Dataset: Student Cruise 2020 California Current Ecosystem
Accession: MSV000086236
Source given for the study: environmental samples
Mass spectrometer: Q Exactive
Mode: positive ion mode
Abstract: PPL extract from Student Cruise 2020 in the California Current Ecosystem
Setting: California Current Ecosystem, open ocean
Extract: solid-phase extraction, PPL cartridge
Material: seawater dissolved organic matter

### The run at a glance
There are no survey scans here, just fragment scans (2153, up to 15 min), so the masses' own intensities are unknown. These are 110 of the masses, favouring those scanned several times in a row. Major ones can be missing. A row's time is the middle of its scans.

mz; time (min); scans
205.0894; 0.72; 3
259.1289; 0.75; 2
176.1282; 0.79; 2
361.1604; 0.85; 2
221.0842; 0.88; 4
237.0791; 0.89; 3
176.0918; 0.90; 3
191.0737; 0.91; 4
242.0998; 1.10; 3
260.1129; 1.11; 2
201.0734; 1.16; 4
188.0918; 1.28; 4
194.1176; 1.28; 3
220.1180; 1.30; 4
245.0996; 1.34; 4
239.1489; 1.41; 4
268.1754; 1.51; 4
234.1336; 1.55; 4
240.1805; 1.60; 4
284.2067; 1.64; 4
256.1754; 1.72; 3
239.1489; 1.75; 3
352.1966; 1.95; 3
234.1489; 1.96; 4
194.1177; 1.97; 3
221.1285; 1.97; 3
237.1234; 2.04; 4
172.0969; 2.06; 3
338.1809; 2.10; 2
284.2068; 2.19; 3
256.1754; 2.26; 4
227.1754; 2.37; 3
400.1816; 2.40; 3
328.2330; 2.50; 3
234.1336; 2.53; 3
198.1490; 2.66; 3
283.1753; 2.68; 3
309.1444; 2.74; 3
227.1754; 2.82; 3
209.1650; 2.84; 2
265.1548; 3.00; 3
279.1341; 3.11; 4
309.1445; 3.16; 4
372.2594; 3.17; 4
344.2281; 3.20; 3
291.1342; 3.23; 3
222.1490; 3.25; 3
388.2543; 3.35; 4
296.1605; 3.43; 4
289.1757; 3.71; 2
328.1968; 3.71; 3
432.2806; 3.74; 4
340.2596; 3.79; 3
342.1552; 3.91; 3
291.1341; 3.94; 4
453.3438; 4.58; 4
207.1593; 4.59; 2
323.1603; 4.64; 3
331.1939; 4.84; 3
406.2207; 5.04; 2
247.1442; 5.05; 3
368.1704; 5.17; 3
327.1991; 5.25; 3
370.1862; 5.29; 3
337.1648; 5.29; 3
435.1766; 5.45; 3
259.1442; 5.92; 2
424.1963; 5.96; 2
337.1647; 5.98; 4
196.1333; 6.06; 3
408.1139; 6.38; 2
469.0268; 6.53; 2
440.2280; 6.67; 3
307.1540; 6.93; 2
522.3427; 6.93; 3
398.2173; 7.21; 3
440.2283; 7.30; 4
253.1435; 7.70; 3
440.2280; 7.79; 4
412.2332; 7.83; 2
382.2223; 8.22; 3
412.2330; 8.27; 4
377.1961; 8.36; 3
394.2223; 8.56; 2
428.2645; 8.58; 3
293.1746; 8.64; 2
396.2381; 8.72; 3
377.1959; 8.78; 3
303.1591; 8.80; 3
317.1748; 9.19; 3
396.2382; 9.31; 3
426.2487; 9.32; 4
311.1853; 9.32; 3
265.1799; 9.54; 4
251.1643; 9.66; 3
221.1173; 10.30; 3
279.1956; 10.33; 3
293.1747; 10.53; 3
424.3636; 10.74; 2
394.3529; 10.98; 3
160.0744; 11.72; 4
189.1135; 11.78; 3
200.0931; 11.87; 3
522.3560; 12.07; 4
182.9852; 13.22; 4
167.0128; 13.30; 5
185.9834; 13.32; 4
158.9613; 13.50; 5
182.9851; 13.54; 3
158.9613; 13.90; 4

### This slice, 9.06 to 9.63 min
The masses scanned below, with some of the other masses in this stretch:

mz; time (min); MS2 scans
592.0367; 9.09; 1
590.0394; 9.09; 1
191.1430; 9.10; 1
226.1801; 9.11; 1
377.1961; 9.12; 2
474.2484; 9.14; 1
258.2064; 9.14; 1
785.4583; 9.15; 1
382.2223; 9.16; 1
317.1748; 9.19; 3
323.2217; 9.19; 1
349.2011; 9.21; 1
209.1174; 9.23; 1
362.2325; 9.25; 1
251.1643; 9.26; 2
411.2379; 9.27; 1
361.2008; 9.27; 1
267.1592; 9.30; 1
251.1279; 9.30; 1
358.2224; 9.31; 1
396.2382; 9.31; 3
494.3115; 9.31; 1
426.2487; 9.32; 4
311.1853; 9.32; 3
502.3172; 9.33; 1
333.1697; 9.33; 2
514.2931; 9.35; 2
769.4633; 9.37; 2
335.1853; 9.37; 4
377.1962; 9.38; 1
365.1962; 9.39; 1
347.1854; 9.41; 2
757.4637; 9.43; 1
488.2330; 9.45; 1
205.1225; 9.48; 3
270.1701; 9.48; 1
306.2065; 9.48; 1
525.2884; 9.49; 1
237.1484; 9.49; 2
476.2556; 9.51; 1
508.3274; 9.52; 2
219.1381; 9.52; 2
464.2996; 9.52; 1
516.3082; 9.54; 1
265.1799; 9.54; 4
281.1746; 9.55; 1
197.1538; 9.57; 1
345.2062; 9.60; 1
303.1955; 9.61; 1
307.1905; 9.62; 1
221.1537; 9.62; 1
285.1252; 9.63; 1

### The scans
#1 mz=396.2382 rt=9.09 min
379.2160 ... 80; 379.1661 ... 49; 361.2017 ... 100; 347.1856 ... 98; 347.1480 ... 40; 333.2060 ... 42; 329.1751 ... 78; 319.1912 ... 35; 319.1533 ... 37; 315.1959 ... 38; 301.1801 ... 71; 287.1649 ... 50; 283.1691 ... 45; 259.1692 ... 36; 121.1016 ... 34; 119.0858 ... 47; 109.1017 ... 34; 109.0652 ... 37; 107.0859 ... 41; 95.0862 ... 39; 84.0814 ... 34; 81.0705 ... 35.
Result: The ion is C21H34NO6+. Confidence 1.00.
Peak formulas, by exact mass:
- 81.0705 C6H9+
- 95.0862 C7H11+
- 107.0859 C8H11+
- 109.0652 C7H9O+
- 109.1017 C8H13+
- 119.0858 C9H11+
- 287.1649 C18H23O3+
- 301.1801 C19H25O3+
- 315.1959 C20H27O3+
- 319.1912 C19H27O4+ (loss of C2H7NO2)
- 329.1751 C20H25O4+
- 347.1856 C20H27O5+
- 361.2017 C21H29O5+ (loss of H2O + NH3)

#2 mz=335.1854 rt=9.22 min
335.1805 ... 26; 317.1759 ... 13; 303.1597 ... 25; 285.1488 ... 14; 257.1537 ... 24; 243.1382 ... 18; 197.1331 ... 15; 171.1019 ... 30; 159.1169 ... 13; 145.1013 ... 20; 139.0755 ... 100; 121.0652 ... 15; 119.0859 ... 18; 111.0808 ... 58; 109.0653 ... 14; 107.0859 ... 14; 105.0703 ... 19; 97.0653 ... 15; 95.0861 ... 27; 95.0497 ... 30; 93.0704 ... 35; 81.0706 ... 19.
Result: The ion is C19H27O5+. Confidence 1.00.
Peak formulas, by exact mass:
- 81.0706 C6H9+
- 93.0704 C7H9+
- 95.0497 C6H7O+
- 95.0861 C7H11+
- 97.0653 C6H9O+
- 105.0703 C8H9+
- 107.0859 C8H11+
- 109.0653 C7H9O+
- 111.0808 C7H11O+
- 119.0859 C9H11+
- 121.0652 C8H9O+
- 139.0755 C8H11O2+
- 159.1169 C12H15+
- 171.1019 C9H15O3+
- 197.1331 C15H17+
- 243.1382 C16H19O2+ (loss of C3H8O3)
- 257.1537 C17H21O2+ (loss of C2H6O3)
- 285.1488 C18H21O3+
- 303.1597 C18H23O4+ (loss of CH4O)
- 317.1759 C19H25O4+ (loss of H2O)

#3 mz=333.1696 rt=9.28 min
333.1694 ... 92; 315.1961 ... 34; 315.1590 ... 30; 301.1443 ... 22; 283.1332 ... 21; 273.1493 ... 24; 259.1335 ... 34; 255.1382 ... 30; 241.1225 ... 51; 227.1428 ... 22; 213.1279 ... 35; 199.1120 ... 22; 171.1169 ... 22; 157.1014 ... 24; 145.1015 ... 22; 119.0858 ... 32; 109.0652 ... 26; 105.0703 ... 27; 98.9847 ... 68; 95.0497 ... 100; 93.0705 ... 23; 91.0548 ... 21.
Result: The ion is C19H25O5+. Confidence 0.99.
Peak formulas, by exact mass:
- 91.0548 C7H7+
- 93.0705 C7H9+
- 95.0497 C6H7O+
- 105.0703 C8H9+
- 109.0652 C7H9O+
- 119.0858 C9H11+
- 157.1014 C12H13+
- 171.1169 C13H15+
- 199.1120 C14H15O+
- 213.1279 C15H17O+
- 241.1225 C16H17O2+ (loss of C3H8O3)
- 255.1382 C17H19O2+ (loss of C2H6O3)
- 259.1335 C16H19O3+ (loss of C3H6O2)
- 273.1493 C17H21O3+ (loss of C2H4O2)
- 283.1332 C18H19O3+
- 301.1443 C18H21O4+ (loss of CH4O)
- 333.1694 precursor

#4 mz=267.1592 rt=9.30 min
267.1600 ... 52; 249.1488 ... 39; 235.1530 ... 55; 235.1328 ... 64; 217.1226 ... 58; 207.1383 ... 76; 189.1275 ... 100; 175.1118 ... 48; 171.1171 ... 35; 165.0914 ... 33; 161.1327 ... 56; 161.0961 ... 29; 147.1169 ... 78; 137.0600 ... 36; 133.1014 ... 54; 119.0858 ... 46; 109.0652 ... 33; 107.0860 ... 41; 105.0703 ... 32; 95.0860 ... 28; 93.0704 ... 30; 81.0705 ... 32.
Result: The ion is C15H23O4+. Confidence 1.00.
Peak formulas, by exact mass:
- 81.0705 C6H9+
- 93.0704 C7H9+
- 95.0860 C7H11+
- 105.0703 C8H9+
- 107.0860 C8H11+
- 109.0652 C7H9O+
- 119.0858 C9H11+
- 137.0600 C8H9O2+
- 147.1169 C11H15+
- 161.0961 C11H13O+
- 161.1327 C12H17+
- 165.0914 C10H13O2+
- 171.1171 C13H15+
- 175.1118 C12H15O+ (loss of C3H8O3)
- 189.1275 C13H17O+ (loss of C2H6O3)
- 207.1383 C13H19O2+ (loss of C2H4O2)
- 217.1226 C14H17O2+
- 235.1328 C14H19O3+ (loss of CH4O)
- 249.1488 C15H21O3+ (loss of H2O)
- 267.1600 precursor

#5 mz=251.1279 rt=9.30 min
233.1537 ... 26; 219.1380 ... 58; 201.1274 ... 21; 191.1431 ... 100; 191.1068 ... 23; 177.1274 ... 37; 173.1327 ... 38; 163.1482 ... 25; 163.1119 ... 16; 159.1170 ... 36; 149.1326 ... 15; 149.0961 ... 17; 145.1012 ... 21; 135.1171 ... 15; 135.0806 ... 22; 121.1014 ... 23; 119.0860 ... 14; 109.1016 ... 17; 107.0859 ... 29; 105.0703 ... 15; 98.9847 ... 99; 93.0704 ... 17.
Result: The ion is C14H19O4+. Confidence 1.00.
Peak formulas, by exact mass:
- 93.0704 C7H9+
- 105.0703 C8H9+
- 107.0859 C8H11+
- 109.1016 C8H13+
- 119.0860 C9H11+
- 135.0806 C9H11O+
- 135.1171 C10H15+
- 149.0961 C10H13O+
- 149.1326 C11H17+
- 159.1170 C12H15+ (loss of C2H4O4)
- 163.1119 C11H15O+ (loss of C3H4O3)
- 163.1482 C12H19+ (loss of C2O4)
- 173.1327 C13H17+ (loss of CH2O4)
- 177.1274 C12H17O+ (loss of C2H2O3)
- 191.1068 C12H15O2+ (loss of C2H4O2)

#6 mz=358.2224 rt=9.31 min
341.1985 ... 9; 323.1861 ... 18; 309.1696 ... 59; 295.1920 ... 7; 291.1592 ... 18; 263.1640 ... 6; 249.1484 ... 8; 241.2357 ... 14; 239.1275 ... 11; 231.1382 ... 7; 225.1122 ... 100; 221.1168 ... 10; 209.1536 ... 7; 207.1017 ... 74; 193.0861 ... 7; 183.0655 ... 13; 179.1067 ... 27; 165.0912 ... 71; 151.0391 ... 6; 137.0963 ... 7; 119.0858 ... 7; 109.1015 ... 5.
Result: Ion C18H32NO6+, likely [M+NH4]+ of C18H28O6; structure open. Confidence 0.99.
Peak formulas, by exact mass:
- 109.1015 C8H13+
- 119.0858 C9H11+
- 137.0963 C9H13O+
- 151.0391 C8H7O3+
- 165.0912 C10H13O2+
- 179.1067 C11H15O2+
- 183.0655 C9H11O4+
- 193.0861 C11H13O3+
- 209.1536 C13H21O2+
- 225.1122 C12H17O4+
- 231.1382 C15H19O2+
- 291.1592 C17H23O4+
- 295.1920 C17H27O4+ (loss of CH5NO2)
- 323.1861 C18H27O5+ (loss of H2O + NH3)

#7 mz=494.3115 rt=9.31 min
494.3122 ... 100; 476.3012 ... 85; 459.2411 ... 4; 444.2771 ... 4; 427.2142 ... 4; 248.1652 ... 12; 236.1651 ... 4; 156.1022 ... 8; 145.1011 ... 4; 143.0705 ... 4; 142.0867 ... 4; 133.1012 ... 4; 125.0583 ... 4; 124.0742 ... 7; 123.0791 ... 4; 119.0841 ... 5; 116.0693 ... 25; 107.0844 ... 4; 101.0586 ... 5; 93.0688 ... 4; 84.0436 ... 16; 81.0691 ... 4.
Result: The ion is C27H44NO7+. This scan alone may not settle the call. Confidence 0.97.
Peak formulas, by exact mass:
- 142.0867 C7H12NO2+
- 143.0705 C7H11O3+
- 156.1022 C8H14NO2+
- 236.1651 C14H22NO2+
- 248.1652 C15H22NO2+
- 444.2771 C26H38NO5+
- 476.3012 C27H42NO6+ (loss of H2O)
- 494.3122 precursor

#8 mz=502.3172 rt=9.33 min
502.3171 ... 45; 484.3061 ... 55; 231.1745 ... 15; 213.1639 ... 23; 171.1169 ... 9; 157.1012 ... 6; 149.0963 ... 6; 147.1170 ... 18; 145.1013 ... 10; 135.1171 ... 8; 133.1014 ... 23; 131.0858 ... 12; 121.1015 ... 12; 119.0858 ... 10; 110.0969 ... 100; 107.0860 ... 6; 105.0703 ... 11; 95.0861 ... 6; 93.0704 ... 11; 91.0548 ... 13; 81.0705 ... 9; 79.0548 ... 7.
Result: The ion is C29H44NO6+. Confidence 0.91.
Peak formulas, by exact mass:
- 79.0548 C6H7+
- 81.0705 C6H9+
- 91.0548 C7H7+
- 93.0704 C7H9+
- 95.0861 C7H11+
- 105.0703 C8H9+
- 107.0860 C8H11+
- 110.0969 C7H12N+
- 119.0858 C9H11+
- 131.0858 C10H11+
- 135.1171 C10H15+
- 147.1170 C11H15+
- 149.0963 C10H13O+
- 157.1012 C12H13+
- 171.1169 C13H15+
- 213.1639 C16H21+
- 231.1745 C16H23O+
- 484.3061 C29H42NO5+ (loss of H2O)
- 502.3171 precursor

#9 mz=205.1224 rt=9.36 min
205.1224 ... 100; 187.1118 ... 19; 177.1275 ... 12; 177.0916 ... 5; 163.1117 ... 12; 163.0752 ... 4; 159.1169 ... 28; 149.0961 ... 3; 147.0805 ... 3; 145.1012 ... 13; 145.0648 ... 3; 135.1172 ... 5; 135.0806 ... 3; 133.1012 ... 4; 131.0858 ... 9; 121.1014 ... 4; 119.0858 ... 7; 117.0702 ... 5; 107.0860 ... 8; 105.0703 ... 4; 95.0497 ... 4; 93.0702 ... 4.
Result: The ion is C13H17O2+. Confidence 1.00.
Peak formulas, by exact mass:
- 93.0702 C7H9+
- 95.0497 C6H7O+
- 105.0703 C8H9+
- 107.0860 C8H11+ (loss of C5H6O2)
- 117.0702 C9H9+ (loss of C4H8O2)
- 119.0858 C9H11+ (loss of C4H6O2)
- 131.0858 C10H11+ (loss of C3H6O2)
- 135.0806 C9H11O+ (loss of C4H6O)
- 135.1172 C10H15+ (loss of C3H2O2)
- 145.0648 C10H9O+ (loss of C3H8O)
- 147.0805 C10H11O+ (loss of C3H6O)
- 149.0961 C10H13O+ (loss of C3H4O)
- 159.1169 C12H15+ (loss of CH2O2)
- 163.0752 C10H11O2+ (loss of C3H6)
- 163.1117 C11H15O+ (loss of C2H2O)
- 177.0916 C11H13O2+ (loss of C2H4)
- 177.1275 C12H17O+ (loss of CO)
- 187.1118 C13H15O+ (loss of H2O)
- 205.1224 precursor

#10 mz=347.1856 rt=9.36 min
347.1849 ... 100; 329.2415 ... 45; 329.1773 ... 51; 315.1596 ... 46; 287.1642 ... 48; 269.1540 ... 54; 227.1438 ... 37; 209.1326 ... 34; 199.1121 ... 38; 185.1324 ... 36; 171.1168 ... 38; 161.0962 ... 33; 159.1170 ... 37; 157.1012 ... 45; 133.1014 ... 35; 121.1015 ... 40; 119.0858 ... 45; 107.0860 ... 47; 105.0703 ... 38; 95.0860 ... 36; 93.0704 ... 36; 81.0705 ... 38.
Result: The ion is C20H27O5+. Confidence 1.00.
Peak formulas, by exact mass:
- 81.0705 C6H9+
- 93.0704 C7H9+
- 95.0860 C7H11+
- 105.0703 C8H9+
- 107.0860 C8H11+
- 119.0858 C9H11+
- 157.1012 C12H13+
- 159.1170 C12H15+
- 161.0962 C11H13O+
- 171.1168 C13H15+
- 185.1324 C14H17+
- 199.1121 C14H15O+
- 209.1326 C16H17+
- 227.1438 C16H19O+
- 269.1540 C18H21O2+ (loss of C2H6O3)
- 315.1596 C19H23O4+ (loss of CH4O)
- 347.1849 precursor

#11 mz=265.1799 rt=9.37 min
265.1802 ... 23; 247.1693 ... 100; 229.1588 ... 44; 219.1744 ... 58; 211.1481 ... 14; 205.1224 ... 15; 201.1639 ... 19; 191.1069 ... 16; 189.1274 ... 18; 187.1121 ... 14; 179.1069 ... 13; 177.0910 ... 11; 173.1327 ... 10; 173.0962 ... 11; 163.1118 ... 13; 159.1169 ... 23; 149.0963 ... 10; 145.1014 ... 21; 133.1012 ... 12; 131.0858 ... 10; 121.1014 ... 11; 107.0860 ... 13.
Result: Ion C16H25O3+, likely [M+H]+ of C16H24O3; structure open. Confidence 0.90.
Peak formulas, by exact mass:
- 107.0860 C8H11+
- 131.0858 C10H11+
- 149.0963 C10H13O+
- 159.1169 C12H15+
- 163.1118 C11H15O+
- 173.1327 C13H17+ (loss of C3H8O3)
- 177.0910 C11H13O2+ (loss of C5H12O)
- 179.1069 C11H15O2+ (loss of C5H10O)
- 187.1121 C13H15O+
- 189.1274 C13H17O+ (loss of C3H8O2)
- 191.1069 C12H15O2+ (loss of C4H10O)
- 201.1639 C15H21+ (loss of CH2O2 + H2O)
- 205.1224 C13H17O2+ (loss of C3H8O)
- 211.1481 C16H19+ (loss of 3 H2O)
- 219.1744 C15H23O+ (loss of CH2O2)
- 229.1588 C16H21O+ (loss of 2 H2O)
- 247.1693 C16H23O2+ (loss of H2O)
- 265.1802 precursor

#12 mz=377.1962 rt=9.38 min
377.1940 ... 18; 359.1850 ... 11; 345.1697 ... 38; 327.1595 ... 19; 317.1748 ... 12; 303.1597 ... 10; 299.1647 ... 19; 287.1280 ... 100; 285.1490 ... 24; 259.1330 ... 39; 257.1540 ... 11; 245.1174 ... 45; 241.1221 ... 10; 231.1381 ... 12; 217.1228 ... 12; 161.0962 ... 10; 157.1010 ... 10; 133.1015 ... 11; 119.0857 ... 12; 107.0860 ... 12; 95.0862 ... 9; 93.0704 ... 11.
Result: The ion is C21H29O6+. Confidence 1.00.
Peak formulas, by exact mass:
- 93.0704 C7H9+
- 95.0862 C7H11+
- 107.0860 C8H11+
- 119.0857 C9H11+
- 157.1010 C12H13+
- 161.0962 C11H13O+
- 217.1228 C14H17O2+
- 231.1381 C15H19O2+
- 245.1174 C15H17O3+
- 257.1540 C17H21O2+
- 259.1330 C16H19O3+
- 285.1490 C18H21O3+ (loss of C3H8O3)
- 287.1280 C17H19O4+ (loss of C4H10O2)
- 299.1647 C19H23O3+ (loss of C2H6O3)
- 303.1597 C18H23O4+ (loss of C3H6O2)
- 327.1595 C20H23O4+
- 377.1940 precursor

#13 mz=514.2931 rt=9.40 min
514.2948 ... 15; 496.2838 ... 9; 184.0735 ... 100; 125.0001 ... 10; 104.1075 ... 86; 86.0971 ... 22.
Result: Fragments are those of a lysophosphatidylcholine. Mass fits LPC 18:5, C26H44NO7P, as [M+H]+. Double-bond position and branching are not determined.
Peak formulas, by exact mass:
- 86.0971 C5H12N+
- 104.1075 C5H14NO+
- 125.0001 C2H6O4P+
- 184.0735 C5H15NO4P+
- 496.2838 C26H43NO6P+ (loss of H2O)
- 514.2948 precursor

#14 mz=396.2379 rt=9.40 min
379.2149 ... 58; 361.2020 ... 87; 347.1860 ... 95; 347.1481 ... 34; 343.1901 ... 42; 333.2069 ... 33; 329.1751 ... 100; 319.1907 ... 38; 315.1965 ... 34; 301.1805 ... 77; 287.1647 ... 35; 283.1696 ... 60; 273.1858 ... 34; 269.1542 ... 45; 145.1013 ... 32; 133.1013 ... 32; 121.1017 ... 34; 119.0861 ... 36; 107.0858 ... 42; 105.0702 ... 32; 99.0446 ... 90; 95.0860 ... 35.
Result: Ion C21H34NO6+, likely [M+NH4]+ of C21H30O6; structure open. Confidence 0.95.
Peak formulas, by exact mass:
- 95.0860 C7H11+
- 99.0446 C5H7O2+
- 105.0702 C8H9+
- 107.0858 C8H11+
- 119.0861 C9H11+
- 269.1542 C18H21O2+
- 273.1858 C18H25O2+
- 283.1696 C19H23O2+
- 287.1647 C18H23O3+
- 301.1805 C19H25O3+
- 315.1965 C20H27O3+
- 319.1907 C19H27O4+ (loss of C2H7NO2)
- 329.1751 C20H25O4+
- 333.2069 C20H29O4+ (loss of CH5NO2)
- 347.1860 C20H27O5+
- 361.2020 C21H29O5+ (loss of H2O + NH3)

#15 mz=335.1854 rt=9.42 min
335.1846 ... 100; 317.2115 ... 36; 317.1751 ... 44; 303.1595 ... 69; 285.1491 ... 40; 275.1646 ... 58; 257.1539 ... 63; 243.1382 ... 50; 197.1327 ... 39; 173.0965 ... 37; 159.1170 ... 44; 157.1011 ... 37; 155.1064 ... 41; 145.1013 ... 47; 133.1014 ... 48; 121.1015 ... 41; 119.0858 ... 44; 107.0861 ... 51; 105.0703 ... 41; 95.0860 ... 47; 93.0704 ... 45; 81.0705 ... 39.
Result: The ion is C19H27O5+. Confidence 1.00.
Peak formulas, by exact mass:
- 81.0705 C6H9+
- 93.0704 C7H9+
- 95.0860 C7H11+
- 105.0703 C8H9+
- 107.0861 C8H11+
- 119.0858 C9H11+
- 155.1064 C9H15O2+
- 157.1011 C12H13+
- 159.1170 C12H15+
- 173.0965 C12H13O+
- 197.1327 C15H17+
- 243.1382 C16H19O2+ (loss of C3H8O3)
- 257.1539 C17H21O2+ (loss of C2H6O3)
- 275.1646 C17H23O3+ (loss of C2H4O2)
- 285.1491 C18H21O3+
- 303.1595 C18H23O4+ (loss of CH4O)
- 317.1751 C19H25O4+ (loss of H2O)
- 335.1846 precursor

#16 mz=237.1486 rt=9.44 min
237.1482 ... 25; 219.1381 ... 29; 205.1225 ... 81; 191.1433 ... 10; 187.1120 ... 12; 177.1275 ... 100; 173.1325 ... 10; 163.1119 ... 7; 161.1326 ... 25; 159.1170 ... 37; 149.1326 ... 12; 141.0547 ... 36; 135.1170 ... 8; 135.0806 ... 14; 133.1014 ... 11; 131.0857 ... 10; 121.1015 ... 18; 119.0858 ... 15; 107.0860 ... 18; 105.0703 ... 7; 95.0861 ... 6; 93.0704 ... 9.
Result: Level 3: related to the [M+H]+ ion of Methyl jasmonate, CCC=CCC1C(=O)CCC1CC(=O)OC, with +C (+12.0000 Da). 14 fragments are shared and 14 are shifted. Formula C14H20O3, [M+H]+. Treat the relationship as a lead only.
Peak formulas, by exact mass:
- 93.0704 C7H9+
- 95.0861 C7H11+
- 105.0703 C8H9+
- 107.0860 C8H11+
- 119.0858 C9H11+
- 131.0857 C10H11+
- 135.0806 C9H11O+
- 135.1170 C10H15+
- 149.1326 C11H17+ (loss of C3H4O3)
- 159.1170 C12H15+ (loss of C2H6O3)
- 161.1326 C12H17+ (loss of C2H4O3)
- 163.1119 C11H15O+ (loss of C3H6O2)
- 173.1325 C13H17+ (loss of CH2O2 + H2O)
- 177.1275 C12H17O+ (loss of C2H4O2)
- 187.1120 C13H15O+
- 205.1225 C13H17O2+ (loss of CH4O)
- 219.1381 C14H19O2+ (loss of H2O)
- 237.1482 precursor

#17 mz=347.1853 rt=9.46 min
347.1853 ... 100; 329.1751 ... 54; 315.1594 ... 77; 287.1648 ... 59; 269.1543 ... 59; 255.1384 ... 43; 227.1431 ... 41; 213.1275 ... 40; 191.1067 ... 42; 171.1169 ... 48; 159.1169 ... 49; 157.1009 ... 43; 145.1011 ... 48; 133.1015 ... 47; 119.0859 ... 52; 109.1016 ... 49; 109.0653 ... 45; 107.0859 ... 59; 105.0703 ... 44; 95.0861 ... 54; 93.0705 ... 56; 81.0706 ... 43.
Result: The ion is C20H27O5+. Confidence 1.00.
Peak formulas, by exact mass:
- 81.0706 C6H9+
- 93.0705 C7H9+
- 95.0861 C7H11+
- 105.0703 C8H9+
- 107.0859 C8H11+
- 109.0653 C7H9O+
- 109.1016 C8H13+
- 119.0859 C9H11+
- 157.1009 C12H13+
- 159.1169 C12H15+
- 171.1169 C13H15+
- 191.1067 C12H15O2+
- 213.1275 C15H17O+
- 227.1431 C16H19O+
- 255.1384 C17H19O2+ (loss of C3H8O3)
- 269.1543 C18H21O2+ (loss of C2H6O3)
- 287.1648 C18H23O3+ (loss of C2H4O2)
- 315.1594 C19H23O4+ (loss of CH4O)
- 329.1751 C20H25O4+ (loss of H2O)
- 347.1853 precursor

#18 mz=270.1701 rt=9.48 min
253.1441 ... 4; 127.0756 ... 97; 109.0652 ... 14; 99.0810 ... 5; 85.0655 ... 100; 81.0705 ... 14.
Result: Best ion formula, uncertain: C14H24NO4+. Another ion of the same compound would help confirm this. Confidence 0.58.
Peak formulas, by exact mass:
- 81.0705 C6H9+
- 85.0655 C5H9O+
- 99.0810 C6H11O+
- 109.0652 C7H9O+
- 127.0756 C7H11O2+

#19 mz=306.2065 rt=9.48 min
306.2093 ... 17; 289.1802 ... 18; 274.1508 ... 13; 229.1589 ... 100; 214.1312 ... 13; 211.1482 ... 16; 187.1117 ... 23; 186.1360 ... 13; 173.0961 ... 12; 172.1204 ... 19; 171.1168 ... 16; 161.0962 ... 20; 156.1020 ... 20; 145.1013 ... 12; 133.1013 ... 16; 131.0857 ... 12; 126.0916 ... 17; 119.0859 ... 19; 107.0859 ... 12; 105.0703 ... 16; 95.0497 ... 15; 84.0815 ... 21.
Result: The ion is C18H28NO3+. Confidence 1.00.
Peak formulas, by exact mass:
- 84.0815 C5H10N+
- 95.0497 C6H7O+
- 105.0703 C8H9+
- 107.0859 C8H11+
- 119.0859 C9H11+
- 126.0916 C7H12NO+
- 131.0857 C10H11+
- 156.1020 C8H14NO2+
- 161.0962 C11H13O+
- 171.1168 C13H15+
- 173.0961 C12H13O+
- 187.1117 C13H15O+
- 211.1482 C16H19+
- 229.1589 C16H21O+ (loss of C2H7NO2)
- 289.1802 C18H25O3+ (loss of NH3)
- 306.2093 precursor

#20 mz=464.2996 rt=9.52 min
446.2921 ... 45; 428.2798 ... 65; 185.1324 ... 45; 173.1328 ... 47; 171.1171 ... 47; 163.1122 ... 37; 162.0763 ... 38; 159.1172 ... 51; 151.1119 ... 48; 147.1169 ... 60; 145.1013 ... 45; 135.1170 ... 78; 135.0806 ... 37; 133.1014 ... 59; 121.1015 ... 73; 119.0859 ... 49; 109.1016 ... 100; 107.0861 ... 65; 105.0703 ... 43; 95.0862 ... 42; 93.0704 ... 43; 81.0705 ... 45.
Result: Ion C26H42NO6+, likely [M+H]+ of C26H41NO6; structure open. Confidence 0.86.
Peak formulas, by exact mass:
- 81.0705 C6H9+
- 93.0704 C7H9+
- 95.0862 C7H11+
- 105.0703 C8H9+
- 107.0861 C8H11+
- 109.1016 C8H13+
- 119.0859 C9H11+
- 135.0806 C9H11O+
- 135.1170 C10H15+
- 147.1169 C11H15+
- 151.1119 C10H15O+
- 159.1172 C12H15+
- 162.0763 C6H12NO4+
- 163.1122 C11H15O+
- 171.1171 C13H15+
- 173.1328 C13H17+
- 185.1324 C14H17+
- 428.2798 C26H38NO4+ (loss of 2 H2O)
- 446.2921 C26H40NO5+ (loss of H2O)

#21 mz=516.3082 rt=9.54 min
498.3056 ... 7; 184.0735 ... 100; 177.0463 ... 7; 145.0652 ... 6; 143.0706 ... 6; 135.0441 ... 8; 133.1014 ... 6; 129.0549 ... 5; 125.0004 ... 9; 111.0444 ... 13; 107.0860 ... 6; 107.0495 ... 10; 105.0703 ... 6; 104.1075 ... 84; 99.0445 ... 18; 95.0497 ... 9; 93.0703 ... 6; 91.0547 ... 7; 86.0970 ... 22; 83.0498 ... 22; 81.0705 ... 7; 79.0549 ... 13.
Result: Level 3: LPC 18:4 | C26H46NO7P | [M+H]+. The chain is known only by its carbons and double bonds.
Peak formulas, by exact mass:
- 79.0549 C6H7+
- 81.0705 C6H9+
- 83.0498 C5H7O+
- 86.0970 C5H12N+
- 91.0547 C7H7+
- 93.0703 C7H9+
- 95.0497 C6H7O+
- 99.0445 C5H7O2+
- 104.1075 C5H14NO+
- 105.0703 C8H9+
- 107.0495 C7H7O+
- 107.0860 C8H11+
- 111.0444 C6H7O2+
- 125.0004 C2H6O4P+
- 129.0549 C6H9O3+
- 135.0441 C8H7O2+
- 143.0706 C7H11O3+
- 145.0652 C10H9O+
- 184.0735 C5H15NO4P+

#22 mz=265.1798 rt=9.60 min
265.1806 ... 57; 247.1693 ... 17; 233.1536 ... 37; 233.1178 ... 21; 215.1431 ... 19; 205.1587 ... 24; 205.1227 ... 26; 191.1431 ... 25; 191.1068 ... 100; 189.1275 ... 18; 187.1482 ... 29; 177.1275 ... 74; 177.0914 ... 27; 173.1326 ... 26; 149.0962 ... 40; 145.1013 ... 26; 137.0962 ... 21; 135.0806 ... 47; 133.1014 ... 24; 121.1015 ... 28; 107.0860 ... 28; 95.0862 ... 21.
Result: The ion is C16H25O3+. Confidence 1.00.
Peak formulas, by exact mass:
- 95.0862 C7H11+
- 107.0860 C8H11+
- 135.0806 C9H11O+
- 137.0962 C9H13O+
- 149.0962 C10H13O+
- 173.1326 C13H17+ (loss of C3H8O3)
- 177.0914 C11H13O2+ (loss of C5H12O)
- 177.1275 C12H17O+ (loss of C4H8O2)
- 187.1482 C14H19+ (loss of C2H6O3)
- 189.1275 C13H17O+ (loss of C3H8O2)
- 191.1068 C12H15O2+ (loss of C4H10O)
- 191.1431 C13H19O+ (loss of C3H6O2)
- 205.1227 C13H17O2+ (loss of C3H8O)
- 205.1587 C14H21O+ (loss of C2H4O2)
- 215.1431 C15H19O+
- 233.1536 C15H21O2+ (loss of CH4O)
- 247.1693 C16H23O2+ (loss of H2O)
- 265.1806 precursor

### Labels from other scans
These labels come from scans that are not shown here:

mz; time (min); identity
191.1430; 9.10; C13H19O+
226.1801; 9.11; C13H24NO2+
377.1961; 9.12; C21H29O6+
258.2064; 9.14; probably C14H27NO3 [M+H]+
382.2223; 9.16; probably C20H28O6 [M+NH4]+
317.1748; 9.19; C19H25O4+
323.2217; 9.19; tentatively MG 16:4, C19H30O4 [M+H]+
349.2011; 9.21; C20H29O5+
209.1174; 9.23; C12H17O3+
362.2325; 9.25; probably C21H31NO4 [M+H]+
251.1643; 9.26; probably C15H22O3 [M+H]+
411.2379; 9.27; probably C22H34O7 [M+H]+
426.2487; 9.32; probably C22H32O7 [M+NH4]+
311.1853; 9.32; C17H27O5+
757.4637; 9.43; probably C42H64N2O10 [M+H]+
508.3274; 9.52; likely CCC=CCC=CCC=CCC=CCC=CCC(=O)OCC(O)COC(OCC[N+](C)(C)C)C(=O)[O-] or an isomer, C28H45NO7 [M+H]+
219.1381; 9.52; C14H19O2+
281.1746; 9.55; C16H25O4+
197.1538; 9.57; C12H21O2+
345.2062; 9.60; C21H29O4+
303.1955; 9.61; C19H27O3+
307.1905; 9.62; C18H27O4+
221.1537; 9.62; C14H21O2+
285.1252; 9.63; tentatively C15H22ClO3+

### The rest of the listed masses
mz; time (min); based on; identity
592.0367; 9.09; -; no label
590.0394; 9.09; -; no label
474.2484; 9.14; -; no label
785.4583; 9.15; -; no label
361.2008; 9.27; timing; probably [M+H-H2O]+ of the molecule that gives 396.2382 (C21H30O6)
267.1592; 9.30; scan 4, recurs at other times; C15H23O4+ (perhaps background, or a peak's tail)
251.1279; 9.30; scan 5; C14H19O4+
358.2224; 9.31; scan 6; probably C18H28O6 [M+NH4]+
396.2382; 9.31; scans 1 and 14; probably C21H30O6 [M+NH4]+
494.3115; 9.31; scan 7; probably C27H44NO7+
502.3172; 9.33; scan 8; C29H44NO6+
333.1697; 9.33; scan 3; C19H25O5+
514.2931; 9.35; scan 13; LPC 18:5, C26H44NO7P [M+H]+
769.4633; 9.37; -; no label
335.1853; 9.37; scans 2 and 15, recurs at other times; C19H27O5+ (perhaps background, or a peak's tail)
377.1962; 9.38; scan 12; C21H29O6+
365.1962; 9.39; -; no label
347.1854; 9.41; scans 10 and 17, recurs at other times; C20H27O5+ (perhaps background, or a peak's tail)
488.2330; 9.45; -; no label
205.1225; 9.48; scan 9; C13H17O2+
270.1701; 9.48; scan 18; tentatively C14H24NO4+
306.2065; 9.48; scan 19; C18H28NO3+
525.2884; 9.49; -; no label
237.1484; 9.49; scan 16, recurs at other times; probably C14H20O3 [M+H]+ (perhaps background, or a peak's tail)
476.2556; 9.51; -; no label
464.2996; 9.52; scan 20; probably C26H41NO6 [M+H]+
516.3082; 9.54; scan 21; LPC 18:4, C26H46NO7P [M+H]+
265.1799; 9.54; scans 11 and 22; probably C16H24O3 [M+H]+

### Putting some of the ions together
- At 9.31 min, 2 masses probably come from one molecule, C21H30O6: 396.2382 [M+NH4]+ and 361.2008 [M+H-H2O]+.